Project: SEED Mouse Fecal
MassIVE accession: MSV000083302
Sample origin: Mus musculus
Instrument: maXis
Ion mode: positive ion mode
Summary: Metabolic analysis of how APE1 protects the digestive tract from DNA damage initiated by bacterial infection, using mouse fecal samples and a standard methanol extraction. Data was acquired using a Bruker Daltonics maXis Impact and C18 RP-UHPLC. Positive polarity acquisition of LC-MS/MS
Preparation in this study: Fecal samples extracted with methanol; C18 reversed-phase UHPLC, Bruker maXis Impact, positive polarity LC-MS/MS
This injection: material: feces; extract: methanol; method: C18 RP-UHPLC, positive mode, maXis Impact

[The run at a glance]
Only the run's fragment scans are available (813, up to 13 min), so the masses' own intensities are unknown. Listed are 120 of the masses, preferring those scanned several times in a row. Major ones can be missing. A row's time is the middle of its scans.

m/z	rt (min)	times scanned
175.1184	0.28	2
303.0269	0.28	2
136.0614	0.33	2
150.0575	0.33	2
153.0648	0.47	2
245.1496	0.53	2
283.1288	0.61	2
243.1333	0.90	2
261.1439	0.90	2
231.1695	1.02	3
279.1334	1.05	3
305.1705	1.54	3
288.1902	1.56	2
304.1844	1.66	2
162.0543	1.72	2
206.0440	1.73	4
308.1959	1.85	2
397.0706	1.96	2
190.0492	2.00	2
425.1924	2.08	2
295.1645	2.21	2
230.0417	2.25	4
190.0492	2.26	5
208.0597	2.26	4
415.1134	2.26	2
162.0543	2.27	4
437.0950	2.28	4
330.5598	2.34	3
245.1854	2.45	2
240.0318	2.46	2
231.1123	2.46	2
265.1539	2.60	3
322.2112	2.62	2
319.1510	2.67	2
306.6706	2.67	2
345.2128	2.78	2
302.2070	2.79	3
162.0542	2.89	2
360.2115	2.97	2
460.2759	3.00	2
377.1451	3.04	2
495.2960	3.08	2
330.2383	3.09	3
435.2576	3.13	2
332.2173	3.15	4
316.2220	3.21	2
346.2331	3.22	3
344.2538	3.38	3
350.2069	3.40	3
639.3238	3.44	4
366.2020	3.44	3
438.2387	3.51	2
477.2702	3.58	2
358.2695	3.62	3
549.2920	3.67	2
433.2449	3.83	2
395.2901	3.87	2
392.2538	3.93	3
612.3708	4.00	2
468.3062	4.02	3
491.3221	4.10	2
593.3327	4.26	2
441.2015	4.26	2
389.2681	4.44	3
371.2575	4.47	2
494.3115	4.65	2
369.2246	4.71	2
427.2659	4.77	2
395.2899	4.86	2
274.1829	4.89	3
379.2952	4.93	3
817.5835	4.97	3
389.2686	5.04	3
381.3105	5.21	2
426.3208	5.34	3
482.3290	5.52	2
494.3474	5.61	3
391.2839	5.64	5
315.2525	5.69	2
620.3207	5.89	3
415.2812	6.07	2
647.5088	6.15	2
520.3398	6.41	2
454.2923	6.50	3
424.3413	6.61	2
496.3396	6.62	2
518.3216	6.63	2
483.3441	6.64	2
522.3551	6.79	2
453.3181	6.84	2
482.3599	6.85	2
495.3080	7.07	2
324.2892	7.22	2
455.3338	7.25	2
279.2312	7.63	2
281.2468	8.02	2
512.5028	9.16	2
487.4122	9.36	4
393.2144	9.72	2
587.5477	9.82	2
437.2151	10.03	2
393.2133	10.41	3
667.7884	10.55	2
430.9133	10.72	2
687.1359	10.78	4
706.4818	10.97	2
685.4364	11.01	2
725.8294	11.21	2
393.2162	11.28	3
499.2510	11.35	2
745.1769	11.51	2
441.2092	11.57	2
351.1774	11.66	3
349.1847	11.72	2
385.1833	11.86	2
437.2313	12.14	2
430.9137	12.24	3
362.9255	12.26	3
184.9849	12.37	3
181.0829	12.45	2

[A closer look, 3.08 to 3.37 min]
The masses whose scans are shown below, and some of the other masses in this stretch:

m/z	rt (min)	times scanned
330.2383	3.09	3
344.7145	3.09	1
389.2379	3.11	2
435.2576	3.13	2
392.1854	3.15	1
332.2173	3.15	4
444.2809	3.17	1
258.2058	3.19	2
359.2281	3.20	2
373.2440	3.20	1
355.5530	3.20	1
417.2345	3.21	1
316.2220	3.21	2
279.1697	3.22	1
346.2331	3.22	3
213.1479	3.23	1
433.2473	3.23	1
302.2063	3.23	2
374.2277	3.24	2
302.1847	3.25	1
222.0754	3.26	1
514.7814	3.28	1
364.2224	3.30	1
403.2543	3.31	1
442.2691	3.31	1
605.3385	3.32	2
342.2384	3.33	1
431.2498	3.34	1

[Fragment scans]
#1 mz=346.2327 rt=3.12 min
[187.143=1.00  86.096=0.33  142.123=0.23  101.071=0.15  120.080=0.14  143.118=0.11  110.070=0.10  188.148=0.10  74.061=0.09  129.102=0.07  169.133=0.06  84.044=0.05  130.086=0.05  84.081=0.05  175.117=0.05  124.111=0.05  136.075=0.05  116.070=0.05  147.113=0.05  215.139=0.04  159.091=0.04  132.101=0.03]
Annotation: C16H32N3O5+; most likely C16H31N3O5 as [M+H]+. No structure assigned. Likely class: Polypeptides.
Ranked candidates for C16H31N3O5 [M+H]+:
- Thr-Ile-Leu, CCC(C)C(NC(=O)C(N)C(C)O)C(=O)NC(CC(C)C)C(=O)O (0.10)
- Thr-Ile-Ile, CCC(C)C(NC(=O)C(NC(=O)C(N)C(C)O)C(C)CC)C(=O)O (0.08)
- Thr-Leu-Ile, CCC(C)C(NC(=O)C(CC(C)C)NC(=O)C(N)C(C)O)C(=O)O (0.05)
- Thr-Leu-Leu, CC(C)CC(NC(=O)C(CC(C)C)NC(=O)C(N)C(C)O)C(=O)O (0.04)
- other (0.73)
Annotated peaks:
- 187.143 = C9H19N2O2+ loss of C7H13NO3
- 169.133 = C9H17N2O+ loss of C7H15NO4
- 147.113 = C6H15N2O2+ loss of C10H17NO3
- 143.118 = C7H15N2O+
- 136.075 = C8H10NO+
- 130.086 = C6H12NO2+
- 129.102 = C6H13N2O+
- 124.111 = C8H14N+
- 116.070 = C5H10NO2+
- 110.070 = C5H8N3+
- 101.071 = C4H9N2O+
- 86.096 = C5H12N+
- 84.081 = C5H10N+
- 84.044 = C4H6NO+
- 74.061 = C3H8NO+

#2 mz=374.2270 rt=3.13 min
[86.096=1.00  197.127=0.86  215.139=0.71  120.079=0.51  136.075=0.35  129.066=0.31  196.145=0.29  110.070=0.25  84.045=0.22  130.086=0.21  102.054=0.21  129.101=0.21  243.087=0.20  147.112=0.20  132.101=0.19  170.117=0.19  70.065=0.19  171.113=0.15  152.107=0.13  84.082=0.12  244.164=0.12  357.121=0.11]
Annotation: Best ion formula, uncertain: C17H32N3O6+.
Annotated peaks:
- 244.164 = C11H22N3O3+ loss of C6H10O3
- 215.139 = C10H19N2O3+ loss of C7H13NO3
- 197.127 = C10H17N2O2+ loss of C7H15NO4
- 196.145 = C10H18N3O+ loss of C7H14O5
- 171.113 = C8H15N2O2+
- 170.117 = C9H16NO2+
- 152.107 = C9H14NO+
- 147.112 = C6H15N2O2+
- 136.075 = C8H10NO+
- 132.101 = C6H14NO2+
- 130.086 = C6H12NO2+
- 129.101 = C6H13N2O+
- 129.066 = C5H9N2O2+
- 110.070 = C5H8N3+
- 102.054 = C4H8NO2+
- 86.096 = C5H12N+
- 84.045 = C4H6NO+
- 70.065 = C4H8N+

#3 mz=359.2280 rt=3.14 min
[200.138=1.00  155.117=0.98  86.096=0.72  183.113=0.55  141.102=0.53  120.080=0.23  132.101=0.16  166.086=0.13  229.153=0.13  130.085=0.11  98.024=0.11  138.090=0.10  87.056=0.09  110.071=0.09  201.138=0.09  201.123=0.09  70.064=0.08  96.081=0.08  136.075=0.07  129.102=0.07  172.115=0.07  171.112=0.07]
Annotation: [M+H]+ of C16H30N4O5; a weak lead is Asn-Ile-Leu, CCC(C)C(NC(=O)C(N)CC(N)=O)C(=O)NC(CC(C)C)C(=O)O or something close to it. Likely class: Polypeptides.
Annotated peaks:
- 229.153 = C11H21N2O3+ loss of C5H10N2O2
- 201.138 = C13H17N2+
- 201.123 = C9H17N2O3+ loss of C7H14N2O2
- 200.138 = C9H18N3O2+ loss of C7H13NO3
- 183.113 = C9H15N2O2+ loss of C7H16N2O3
- 171.112 = C8H15N2O2+ loss of C8H16N2O3
- 166.086 = C9H12NO2+ loss of C7H19N3O3
- 155.117 = C8H15N2O+
- 141.102 = C7H13N2O+
- 136.075 = C8H10NO+
- 132.101 = C6H14NO2+
- 130.085 = C6H12NO2+
- 129.102 = C6H13N2O+
- 110.071 = C5H8N3+
- 98.024 = C4H4NO2+
- 96.081 = C6H10N+
- 87.056 = C3H7N2O+
- 86.096 = C5H12N+
- 70.064 = C4H8N+

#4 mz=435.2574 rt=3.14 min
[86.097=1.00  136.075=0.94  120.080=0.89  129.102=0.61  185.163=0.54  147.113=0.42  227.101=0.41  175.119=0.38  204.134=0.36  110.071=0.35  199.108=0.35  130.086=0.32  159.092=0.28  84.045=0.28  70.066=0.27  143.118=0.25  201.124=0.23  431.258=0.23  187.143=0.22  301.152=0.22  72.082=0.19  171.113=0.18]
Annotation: Fragments with one fitting formula: 147.113 C6H15N2O2+, 143.118 C7H15N2O+, 136.075 C8H10NO+, 129.102 C6H13N2O+, 110.071 C5H8N3+, 86.097 C5H12N+. No formula scored well. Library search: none.

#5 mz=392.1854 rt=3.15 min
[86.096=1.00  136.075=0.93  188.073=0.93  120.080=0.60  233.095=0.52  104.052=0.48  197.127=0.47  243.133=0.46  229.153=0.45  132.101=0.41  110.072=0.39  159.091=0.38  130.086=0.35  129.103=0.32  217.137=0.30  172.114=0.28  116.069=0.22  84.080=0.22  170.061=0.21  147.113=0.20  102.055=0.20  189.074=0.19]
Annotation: C16H30N3O6S+; most likely C16H29N3O6S as [M+H]+. No structure assigned.
Annotated peaks:
- 243.133 = C11H19N2O4+ loss of C5H11NO2S
- 233.095 = C9H17N2O3S+ loss of C7H13NO3
- 229.153 = C11H21N2O3+ loss of C5H9NO3S
- 217.137 = C10H21N2OS+ loss of C6H9NO5
- 197.127 = C10H17N2O2+ loss of C6H13NO4S
- 188.073 = C8H14NO2S+
- 172.114 = C9H18NS+
- 159.091 = C10H11N2+
- 147.113 = C6H15N2O2+
- 136.075 = C8H10NO+
- 132.101 = C6H14NO2+
- 130.086 = C6H12NO2+
- 104.052 = C4H10NS+
- 102.055 = C4H8NO2+
- 86.096 = C5H12N+
- 84.080 = C5H10N+

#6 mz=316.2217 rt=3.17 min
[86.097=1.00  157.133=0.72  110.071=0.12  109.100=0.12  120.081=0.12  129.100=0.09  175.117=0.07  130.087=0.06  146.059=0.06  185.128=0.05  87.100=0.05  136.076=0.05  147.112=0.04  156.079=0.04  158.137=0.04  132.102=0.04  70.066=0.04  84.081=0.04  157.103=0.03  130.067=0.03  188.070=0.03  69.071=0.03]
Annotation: C15H30N3O4+; most likely C15H29N3O4 as [M+H]+. No structure assigned.
Annotated peaks:
- 185.128 = C9H17N2O2+ loss of C6H13NO2
- 157.133 = C8H17N2O+ loss of C7H13NO3
- 147.112 = C6H15N2O2+ loss of C9H15NO2
- 146.059 = C9H8NO+
- 136.076 = C8H10NO+
- 132.102 = C6H14NO2+ loss of C9H16N2O2
- 130.087 = C6H12NO2+ loss of C9H18N2O2
- 110.071 = C5H8N3+
- 109.100 = C8H13+
- 86.097 = C5H12N+

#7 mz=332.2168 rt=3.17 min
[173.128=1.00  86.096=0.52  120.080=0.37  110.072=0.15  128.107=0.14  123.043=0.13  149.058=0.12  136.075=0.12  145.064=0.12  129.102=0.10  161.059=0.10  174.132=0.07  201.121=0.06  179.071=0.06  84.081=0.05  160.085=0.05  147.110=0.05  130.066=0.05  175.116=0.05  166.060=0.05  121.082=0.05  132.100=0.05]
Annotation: C15H30N3O5+; most likely C15H29N3O5 as [M+H]+. No structure assigned. A better scan would help confirm this.
Annotated peaks:
- 173.128 = C8H17N2O2+ loss of C7H13NO3
- 166.060 = C7H8N3O2+
- 161.059 = C10H9O2+
- 149.058 = C9H9O2+
- 145.064 = C10H9O+
- 136.075 = C8H10NO+
- 129.102 = C6H13N2O+
- 128.107 = C7H14NO+
- 123.043 = C7H7O2+
- 110.072 = C5H8N3+
- 86.096 = C5H12N+
- 84.081 = C5H10N+

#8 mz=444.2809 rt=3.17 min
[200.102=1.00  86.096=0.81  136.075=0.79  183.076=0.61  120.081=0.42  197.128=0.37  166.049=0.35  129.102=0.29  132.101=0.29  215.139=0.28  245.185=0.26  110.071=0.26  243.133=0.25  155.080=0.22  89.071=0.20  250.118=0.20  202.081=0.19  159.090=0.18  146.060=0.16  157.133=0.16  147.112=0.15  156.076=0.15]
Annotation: C20H38N5O6+; most likely C20H37N5O6 as [M+H]+. No structure assigned.
Annotated peaks:
- 245.185 = C12H25N2O3+ loss of C8H13N3O3
- 243.133 = C11H19N2O4+
- 215.139 = C10H19N2O3+
- 202.081 = C7H12N3O4+
- 200.102 = C8H14N3O3+
- 197.128 = C10H17N2O2+
- 183.076 = C8H11N2O3+
- 166.049 = C8H8NO3+
- 159.090 = C10H11N2+
- 157.133 = C8H17N2O+
- 156.076 = C6H10N3O2+
- 155.080 = C7H11N2O2+
- 147.112 = C6H15N2O2+
- 146.060 = C9H8NO+
- 136.075 = C8H10NO+
- 132.101 = C6H14NO2+
- 129.102 = C6H13N2O+
- 110.071 = C5H8N3+
- 89.071 = C3H9N2O+
- 86.096 = C5H12N+

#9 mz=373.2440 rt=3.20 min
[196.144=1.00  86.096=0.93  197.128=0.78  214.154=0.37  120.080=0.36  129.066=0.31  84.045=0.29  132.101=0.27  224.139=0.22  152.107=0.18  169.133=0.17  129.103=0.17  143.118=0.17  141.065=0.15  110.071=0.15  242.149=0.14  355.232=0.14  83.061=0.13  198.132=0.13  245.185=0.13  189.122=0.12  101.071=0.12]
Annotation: C17H33N4O5+; most likely C17H32N4O5 as [M+H]+. No structure assigned.
Ranked candidates for C17H32N4O5 [M+H]+:
- Gln-Ile-Leu, CCC(C)C(NC(=O)C(N)CCC(N)=O)C(=O)NC(CC(C)C)C(=O)O (0.08)
- Gln-Leu-Ile, CCC(C)C(NC(=O)C(CC(C)C)NC(=O)C(N)CCC(N)=O)C(=O)O (0.05)
- Gln-Leu-Leu, CC(C)CC(NC(=O)C(CC(C)C)NC(=O)C(N)CCC(N)=O)C(=O)O (0.05)
- other (0.82)
Annotated peaks:
- 355.232 = C17H31N4O4+ loss of H2O
- 245.185 = C12H25N2O3+ loss of C5H8N2O2
- 242.149 = C11H20N3O3+ loss of C6H13NO2
- 224.139 = C11H18N3O2+ loss of C6H15NO3
- 214.154 = C10H20N3O2+ loss of C7H13NO3
- 197.128 = C10H17N2O2+ loss of C7H16N2O3
- 196.144 = C10H18N3O+ loss of C7H15NO4
- 189.122 = C8H17N2O3+ loss of C9H16N2O2
- 169.133 = C9H17N2O+
- 152.107 = C9H14NO+
- 143.118 = C7H15N2O+
- 141.065 = C6H9N2O2+
- 132.101 = C6H14NO2+
- 129.103 = C6H13N2O+
- 129.066 = C5H9N2O2+
- 110.071 = C5H8N3+
- 101.071 = C4H9N2O+
- 86.096 = C5H12N+
- 84.045 = C4H6NO+

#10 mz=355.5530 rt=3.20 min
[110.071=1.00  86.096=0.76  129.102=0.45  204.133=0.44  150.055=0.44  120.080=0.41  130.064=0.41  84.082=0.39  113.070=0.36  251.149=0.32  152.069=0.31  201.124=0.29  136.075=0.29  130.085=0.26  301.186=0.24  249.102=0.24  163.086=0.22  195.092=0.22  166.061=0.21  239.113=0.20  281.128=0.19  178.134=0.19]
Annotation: Fragments with one fitting formula: 136.075 C8H10NO+, 130.064 C9H8N+, 129.102 C6H13N2O+, 113.070 C5H9N2O+, 110.071 C5H8N3+, 86.096 C5H12N+. No formula scored well. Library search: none.

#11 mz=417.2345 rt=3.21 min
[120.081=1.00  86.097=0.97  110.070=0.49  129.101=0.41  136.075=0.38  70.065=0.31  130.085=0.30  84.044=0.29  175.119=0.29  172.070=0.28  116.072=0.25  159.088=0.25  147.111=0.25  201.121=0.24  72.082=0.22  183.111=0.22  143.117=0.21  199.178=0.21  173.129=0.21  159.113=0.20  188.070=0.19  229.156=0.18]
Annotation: Fragments with one fitting formula: 136.075 C8H10NO+, 130.085 C6H12NO2+, 110.070 C5H8N3+, 86.097 C5H12N+, 84.044 C4H6NO+, 70.065 C4H8N+. No formula scored well. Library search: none.

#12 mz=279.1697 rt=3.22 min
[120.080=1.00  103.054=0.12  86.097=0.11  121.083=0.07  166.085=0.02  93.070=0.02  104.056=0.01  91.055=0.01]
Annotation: [M+H]+ of C15H22N2O3; a weak lead is H-Phe-Leu-OH, CC(C)CC(NC(=O)C(N)Cc1ccccc1)C(=O)O or something close to it. Likely class: Carboxylic acids and derivatives.
Annotated peaks:
- 103.054 = C8H7+ loss of C7H16N2O3
- 86.097 = C5H12N+ loss of C10H11NO3

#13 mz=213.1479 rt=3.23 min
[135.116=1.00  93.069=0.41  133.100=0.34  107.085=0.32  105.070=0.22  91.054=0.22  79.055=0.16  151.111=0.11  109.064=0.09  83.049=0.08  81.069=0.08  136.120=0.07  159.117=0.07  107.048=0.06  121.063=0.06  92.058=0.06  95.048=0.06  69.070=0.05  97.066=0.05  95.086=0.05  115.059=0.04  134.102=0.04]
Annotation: Composition C12H21O3+; not identified further.
Ranked candidates for C12H20O3 [M+H]+:
- Dihydrojasmonic Acid, CCCCCC1C(=O)CCC1CC(=O)O (0.19)
- other (0.81)
Annotated peaks:
- 159.117 = C12H15+ loss of 3 H2O
- 151.111 = C10H15O+ loss of C2H6O2
- 135.116 = C10H15+ loss of C2H6O3
- 133.100 = C10H13+
- 109.064 = C7H9O+ loss of C5H12O2
- 107.085 = C8H11+ loss of C4H10O3
- 107.048 = C7H7O+
- 105.070 = C8H9+
- 95.048 = C6H7O+ loss of C6H14O2
- 93.069 = C7H9+ loss of C5H12O3
- 91.054 = C7H7+
- 83.049 = C5H7O+ loss of C7H14O2
- 81.069 = C6H9+ loss of C6H12O3
- 69.070 = C5H9+ loss of C7H12O3

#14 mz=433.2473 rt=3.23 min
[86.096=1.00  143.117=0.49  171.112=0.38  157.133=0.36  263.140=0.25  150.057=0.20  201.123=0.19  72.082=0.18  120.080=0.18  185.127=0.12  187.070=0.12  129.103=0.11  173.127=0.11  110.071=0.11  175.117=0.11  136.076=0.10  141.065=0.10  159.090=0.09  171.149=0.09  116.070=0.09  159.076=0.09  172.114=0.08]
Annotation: C19H37N4O5S+; most likely C19H36N4O5S as [M+H]+. No structure assigned.
Annotated peaks:
- 263.140 = C11H23N2O3S+ loss of C8H14N2O2
- 201.123 = C9H17N2O3+
- 185.127 = C9H17N2O2+
- 175.117 = C6H15N4O2+
- 173.127 = C8H17N2O2+
- 171.149 = C9H19N2O+
- 171.112 = C8H15N2O2+
- 159.076 = C6H11N2O3+
- 157.133 = C8H17N2O+
- 150.057 = C5H12NO2S+
- 143.117 = C7H15N2O+
- 141.065 = C6H9N2O2+
- 129.103 = C6H13N2O+
- 116.070 = C5H10NO2+
- 110.071 = C5H8N3+
- 86.096 = C5H12N+

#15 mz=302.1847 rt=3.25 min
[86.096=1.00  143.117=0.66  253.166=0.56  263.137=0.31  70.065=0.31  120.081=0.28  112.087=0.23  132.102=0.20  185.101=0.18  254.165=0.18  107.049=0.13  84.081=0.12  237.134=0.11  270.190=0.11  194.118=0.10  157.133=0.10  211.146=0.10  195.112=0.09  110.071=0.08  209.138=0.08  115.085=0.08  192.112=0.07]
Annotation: Fragments with one fitting formula: 157.133 C8H17N2O+, 143.117 C7H15N2O+, 110.071 C5H8N3+, 107.049 C7H7O+, 86.096 C5H12N+, 84.081 C5H10N+, 70.065 C4H8N+. No formula scored well. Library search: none.

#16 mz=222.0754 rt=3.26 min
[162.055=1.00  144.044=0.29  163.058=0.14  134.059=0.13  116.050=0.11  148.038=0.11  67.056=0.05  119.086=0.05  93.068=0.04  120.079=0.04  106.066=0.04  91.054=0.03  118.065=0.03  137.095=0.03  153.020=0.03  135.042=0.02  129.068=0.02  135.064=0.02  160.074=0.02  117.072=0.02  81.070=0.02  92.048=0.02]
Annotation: C11H12NO4+; most likely C11H11NO4 as [M+H]+. No structure assigned. Likely class: Indoles and derivatives.
Ranked candidates for C11H11NO4 [M+H]+:
- 3,5-dihydroxy-3-(2-oxopropyl)-1H-indol-2-one, CC(=O)CC1(O)C(=O)Nc2ccc(O)cc21 (0.22)
- Methyl 5-hydroxyoxindole-3-acetate, COC(=O)CC1C(=O)Nc2ccc(O)cc21 (0.16)
- (7-hydroxy-2-oxo-3,4-dihydro-1H-quinolin-3-yl) acetate, CC(=O)OC1Cc2ccc(O)cc2NC1=O (0.03)
- other (0.59)
Annotated peaks:
- 162.055 = C9H8NO2+ loss of C2H4O2
- 148.038 = C8H6NO2+ loss of C3H6O2
- 144.044 = C9H6NO+ loss of C2H6O3
- 134.059 = C8H8NO+ loss of C3H4O3
- 119.086 = C9H11+ loss of C2HNO4
- 116.050 = C8H6N+ loss of C3H6O4

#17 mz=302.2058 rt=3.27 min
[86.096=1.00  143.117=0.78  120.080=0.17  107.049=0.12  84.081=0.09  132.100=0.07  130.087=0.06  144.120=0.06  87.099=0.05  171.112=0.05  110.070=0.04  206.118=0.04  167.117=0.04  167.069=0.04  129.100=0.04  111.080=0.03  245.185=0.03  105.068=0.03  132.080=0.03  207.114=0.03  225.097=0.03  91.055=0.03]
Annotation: C14H28N3O4+; most likely C14H27N3O4 as [M+H]+. No structure assigned.
Ranked candidates for C14H27N3O4 [M+H]+:
- Gly-Ile-Ile, CCC(C)C(NC(=O)C(NC(=O)CN)C(C)CC)C(=O)O (0.17)
- Gly-Leu-Ile, CCC(C)C(NC(=O)C(CC(C)C)NC(=O)CN)C(=O)O (0.05)
- Gly-Ile-Leu, CCC(C)C(NC(=O)CN)C(=O)NC(CC(C)C)C(=O)O (0.04)
- other (0.74)
Annotated peaks:
- 171.112 = C8H15N2O2+ loss of C6H13NO2
- 143.117 = C7H15N2O+ loss of C7H13NO3
- 130.087 = C6H12NO2+ loss of C8H16N2O2
- 110.070 = C5H8N3+ loss of C9H20O4
- 107.049 = C7H7O+
- 86.096 = C5H12N+
- 84.081 = C5H10N+

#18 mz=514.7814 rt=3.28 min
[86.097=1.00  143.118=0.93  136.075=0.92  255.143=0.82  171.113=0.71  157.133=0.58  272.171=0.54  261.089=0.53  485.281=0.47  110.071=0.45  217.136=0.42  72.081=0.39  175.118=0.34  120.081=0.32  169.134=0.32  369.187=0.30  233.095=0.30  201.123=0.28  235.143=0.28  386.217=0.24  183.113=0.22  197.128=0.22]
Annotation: Fragments with one fitting formula: 171.113 C8H15N2O2+, 157.133 C8H17N2O+, 143.118 C7H15N2O+, 136.075 C8H10NO+, 110.071 C5H8N3+, 86.097 C5H12N+. No formula scored well. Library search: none.

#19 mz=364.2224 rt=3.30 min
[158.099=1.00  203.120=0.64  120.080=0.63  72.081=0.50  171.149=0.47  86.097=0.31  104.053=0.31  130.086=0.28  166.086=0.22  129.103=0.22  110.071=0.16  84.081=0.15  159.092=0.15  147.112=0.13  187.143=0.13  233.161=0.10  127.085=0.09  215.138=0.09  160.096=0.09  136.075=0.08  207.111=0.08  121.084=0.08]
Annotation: C19H30N3O4+; most likely C19H29N3O4 as [M+H]+. No structure assigned.
Annotated peaks:
- 215.138 = C10H19N2O3+ loss of C9H11NO
- 207.111 = C11H15N2O2+ loss of C8H15NO2
- 187.143 = C9H19N2O2+ loss of C10H11NO2
- 171.149 = C9H19N2O+ loss of C10H11NO3
- 166.086 = C9H12NO2+ loss of C10H18N2O2
- 160.096 = C7H14NO3+
- 159.092 = C10H11N2+
- 147.112 = C6H15N2O2+
- 136.075 = C8H10NO+
- 130.086 = C6H12NO2+
- 129.103 = C6H13N2O+
- 110.071 = C5H8N3+
- 86.097 = C5H12N+
- 84.081 = C5H10N+
- 72.081 = C4H10N+

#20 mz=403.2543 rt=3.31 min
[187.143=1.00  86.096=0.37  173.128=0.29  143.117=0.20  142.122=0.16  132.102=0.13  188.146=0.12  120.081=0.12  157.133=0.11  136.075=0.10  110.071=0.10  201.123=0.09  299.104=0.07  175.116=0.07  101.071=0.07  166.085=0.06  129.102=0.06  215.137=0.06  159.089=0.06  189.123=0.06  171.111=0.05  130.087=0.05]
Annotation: C18H35N4O6+; most likely C18H34N4O6 as [M+H]+. No structure assigned. A better scan would help confirm this.
Annotated peaks:
- 201.123 = C9H17N2O3+
- 189.123 = C8H17N2O3+
- 187.143 = C9H19N2O2+
- 173.128 = C8H17N2O2+
- 166.085 = C9H12NO2+
- 157.133 = C8H17N2O+
- 143.117 = C7H15N2O+
- 142.122 = C8H16NO+
- 136.075 = C8H10NO+
- 132.102 = C6H14NO2+
- 129.102 = C6H13N2O+
- 110.071 = C5H8N3+
- 101.071 = C4H9N2O+
- 86.096 = C5H12N+

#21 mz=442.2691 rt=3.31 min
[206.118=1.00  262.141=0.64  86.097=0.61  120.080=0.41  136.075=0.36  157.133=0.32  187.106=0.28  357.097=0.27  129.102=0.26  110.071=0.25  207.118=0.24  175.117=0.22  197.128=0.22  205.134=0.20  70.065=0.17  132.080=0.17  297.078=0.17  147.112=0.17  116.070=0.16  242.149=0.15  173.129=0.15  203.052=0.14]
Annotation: Best ion formula, uncertain: C25H36N3O4+.
Annotated peaks:
- 242.149 = C11H20N3O3+
- 206.118 = C12H16NO2+
- 197.128 = C10H17N2O2+
- 173.129 = C8H17N2O2+
- 157.133 = C8H17N2O+
- 147.112 = C6H15N2O2+
- 136.075 = C8H10NO+
- 132.080 = C9H10N+
- 129.102 = C6H13N2O+
- 116.070 = C5H10NO2+
- 110.071 = C5H8N3+
- 86.097 = C5H12N+
- 70.065 = C4H8N+

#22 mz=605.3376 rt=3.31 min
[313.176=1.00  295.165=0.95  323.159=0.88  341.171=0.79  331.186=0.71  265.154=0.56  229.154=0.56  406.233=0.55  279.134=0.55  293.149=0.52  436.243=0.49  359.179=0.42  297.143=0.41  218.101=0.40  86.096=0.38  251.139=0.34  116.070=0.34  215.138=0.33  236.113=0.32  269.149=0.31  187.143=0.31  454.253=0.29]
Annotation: C27H49N4O11+; most likely C27H48N4O11 as [M+H]+. No structure assigned. Likely class: Carboxylic acids and derivatives.
Annotated peaks:
- 454.253 = C22H36N3O7+ loss of C5H13NO4
- 436.243 = C24H36O7+•
- 406.233 = C23H34O6+•
- 359.179 = C16H27N2O7+
- 341.171 = C16H25N2O6+
- 331.186 = C15H27N2O6+
- 323.159 = C16H23N2O5+
- 313.176 = C15H25N2O5+
- 297.143 = C14H21N2O5+
- 295.165 = C15H23N2O4+
- 293.149 = C15H21N2O4+
- 279.134 = C14H19N2O4+
- 269.149 = C13H21N2O4+
- 265.154 = C14H21N2O3+
- 251.139 = C13H19N2O3+
- 229.154 = C11H21N2O3+
- 218.101 = C9H16NO5+
- 215.138 = C10H19N2O3+
- 187.143 = C9H19N2O2+
- 116.070 = C5H10NO2+
- 86.096 = C5H12N+

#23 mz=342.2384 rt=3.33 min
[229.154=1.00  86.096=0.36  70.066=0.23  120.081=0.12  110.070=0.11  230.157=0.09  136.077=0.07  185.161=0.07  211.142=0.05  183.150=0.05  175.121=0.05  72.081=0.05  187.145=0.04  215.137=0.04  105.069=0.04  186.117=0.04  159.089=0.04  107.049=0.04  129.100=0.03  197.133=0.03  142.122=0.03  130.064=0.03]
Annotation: [M+H]+ of C17H31N3O4: diprotin A, CCC(C)C(N)C(=O)N1CCCC1C(=O)NC(C(=O)O)C(C)CC, or an isomer much like it. Likely class: Carboxylic acids and derivatives.
Ranked candidates for C17H31N3O4 [M+H]+:
- diprotin A, CCC(C)C(N)C(=O)N1CCCC1C(=O)NC(C(=O)O)C(C)CC (0.14)
- Leu-Pro-Ile, CCC(C)C(NC(=O)C1CCCN1C(=O)C(N)CC(C)C)C(=O)O (0.04)
- Ile-Pro-Leu, CCC(C)C(N)C(=O)N1CCCC1C(=O)NC(CC(C)C)C(=O)O (0.04)
- other (0.78)
Annotated peaks:
- 229.154 = C11H21N2O3+ loss of C6H11NO
- 215.137 = C10H19N2O3+ loss of C7H13NO
- 86.096 = C5H12N+
- 72.081 = C4H10N+
- 70.066 = C4H8N+

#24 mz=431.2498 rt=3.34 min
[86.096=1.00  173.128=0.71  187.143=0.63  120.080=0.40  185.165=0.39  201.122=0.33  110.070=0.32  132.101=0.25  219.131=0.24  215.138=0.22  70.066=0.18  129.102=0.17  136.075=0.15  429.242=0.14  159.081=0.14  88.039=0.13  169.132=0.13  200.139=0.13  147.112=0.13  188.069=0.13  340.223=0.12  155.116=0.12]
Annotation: C19H35N4O7+; most likely C19H34N4O7 as [M+H]+. No structure assigned.
Annotated peaks:
- 215.138 = C10H19N2O3+
- 201.122 = C9H17N2O3+
- 200.139 = C9H18N3O2+
- 187.143 = C9H19N2O2+
- 185.165 = C10H21N2O+
- 173.128 = C8H17N2O2+
- 155.116 = C8H15N2O+
- 147.112 = C6H15N2O2+
- 136.075 = C8H10NO+
- 132.101 = C6H14NO2+
- 129.102 = C6H13N2O+
- 110.070 = C5H8N3+
- 88.039 = C3H6NO2+
- 86.096 = C5H12N+

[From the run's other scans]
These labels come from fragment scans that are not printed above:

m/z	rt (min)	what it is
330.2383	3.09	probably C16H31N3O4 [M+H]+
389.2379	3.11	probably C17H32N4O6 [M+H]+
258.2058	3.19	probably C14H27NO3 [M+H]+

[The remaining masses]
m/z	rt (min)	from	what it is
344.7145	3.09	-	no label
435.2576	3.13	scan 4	no label
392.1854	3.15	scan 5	probably C16H29N3O6S [M+H]+
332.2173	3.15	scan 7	probably C15H29N3O5 [M+H]+
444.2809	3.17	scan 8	probably C20H37N5O6 [M+H]+
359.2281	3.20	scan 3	tentatively Asn-Ile-Leu or an isomer, C16H30N4O5 [M+H]+
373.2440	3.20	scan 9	probably C17H32N4O5 [M+H]+
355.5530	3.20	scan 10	no label
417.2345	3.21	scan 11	no label
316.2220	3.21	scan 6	probably C15H29N3O4 [M+H]+
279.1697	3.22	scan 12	tentatively H-Phe-Leu-OH or an isomer, C15H22N2O3 [M+H]+
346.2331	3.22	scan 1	probably C16H31N3O5 [M+H]+
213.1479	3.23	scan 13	C12H21O3+
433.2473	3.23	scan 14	probably C19H36N4O5S [M+H]+
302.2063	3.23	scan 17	probably C14H27N3O4 [M+H]+
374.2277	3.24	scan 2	tentatively C17H32N3O6+
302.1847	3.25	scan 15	no label
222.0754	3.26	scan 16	probably C11H11NO4 [M+H]+
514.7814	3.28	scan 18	no label
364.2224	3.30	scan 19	probably C19H29N3O4 [M+H]+
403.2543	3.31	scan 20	probably C18H34N4O6 [M+H]+
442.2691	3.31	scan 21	tentatively C25H36N3O4+
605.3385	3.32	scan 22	probably C27H48N4O11 [M+H]+
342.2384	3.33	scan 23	diprotin A or an isomer, C17H31N3O4 [M+H]+
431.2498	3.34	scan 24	probably C19H34N4O7 [M+H]+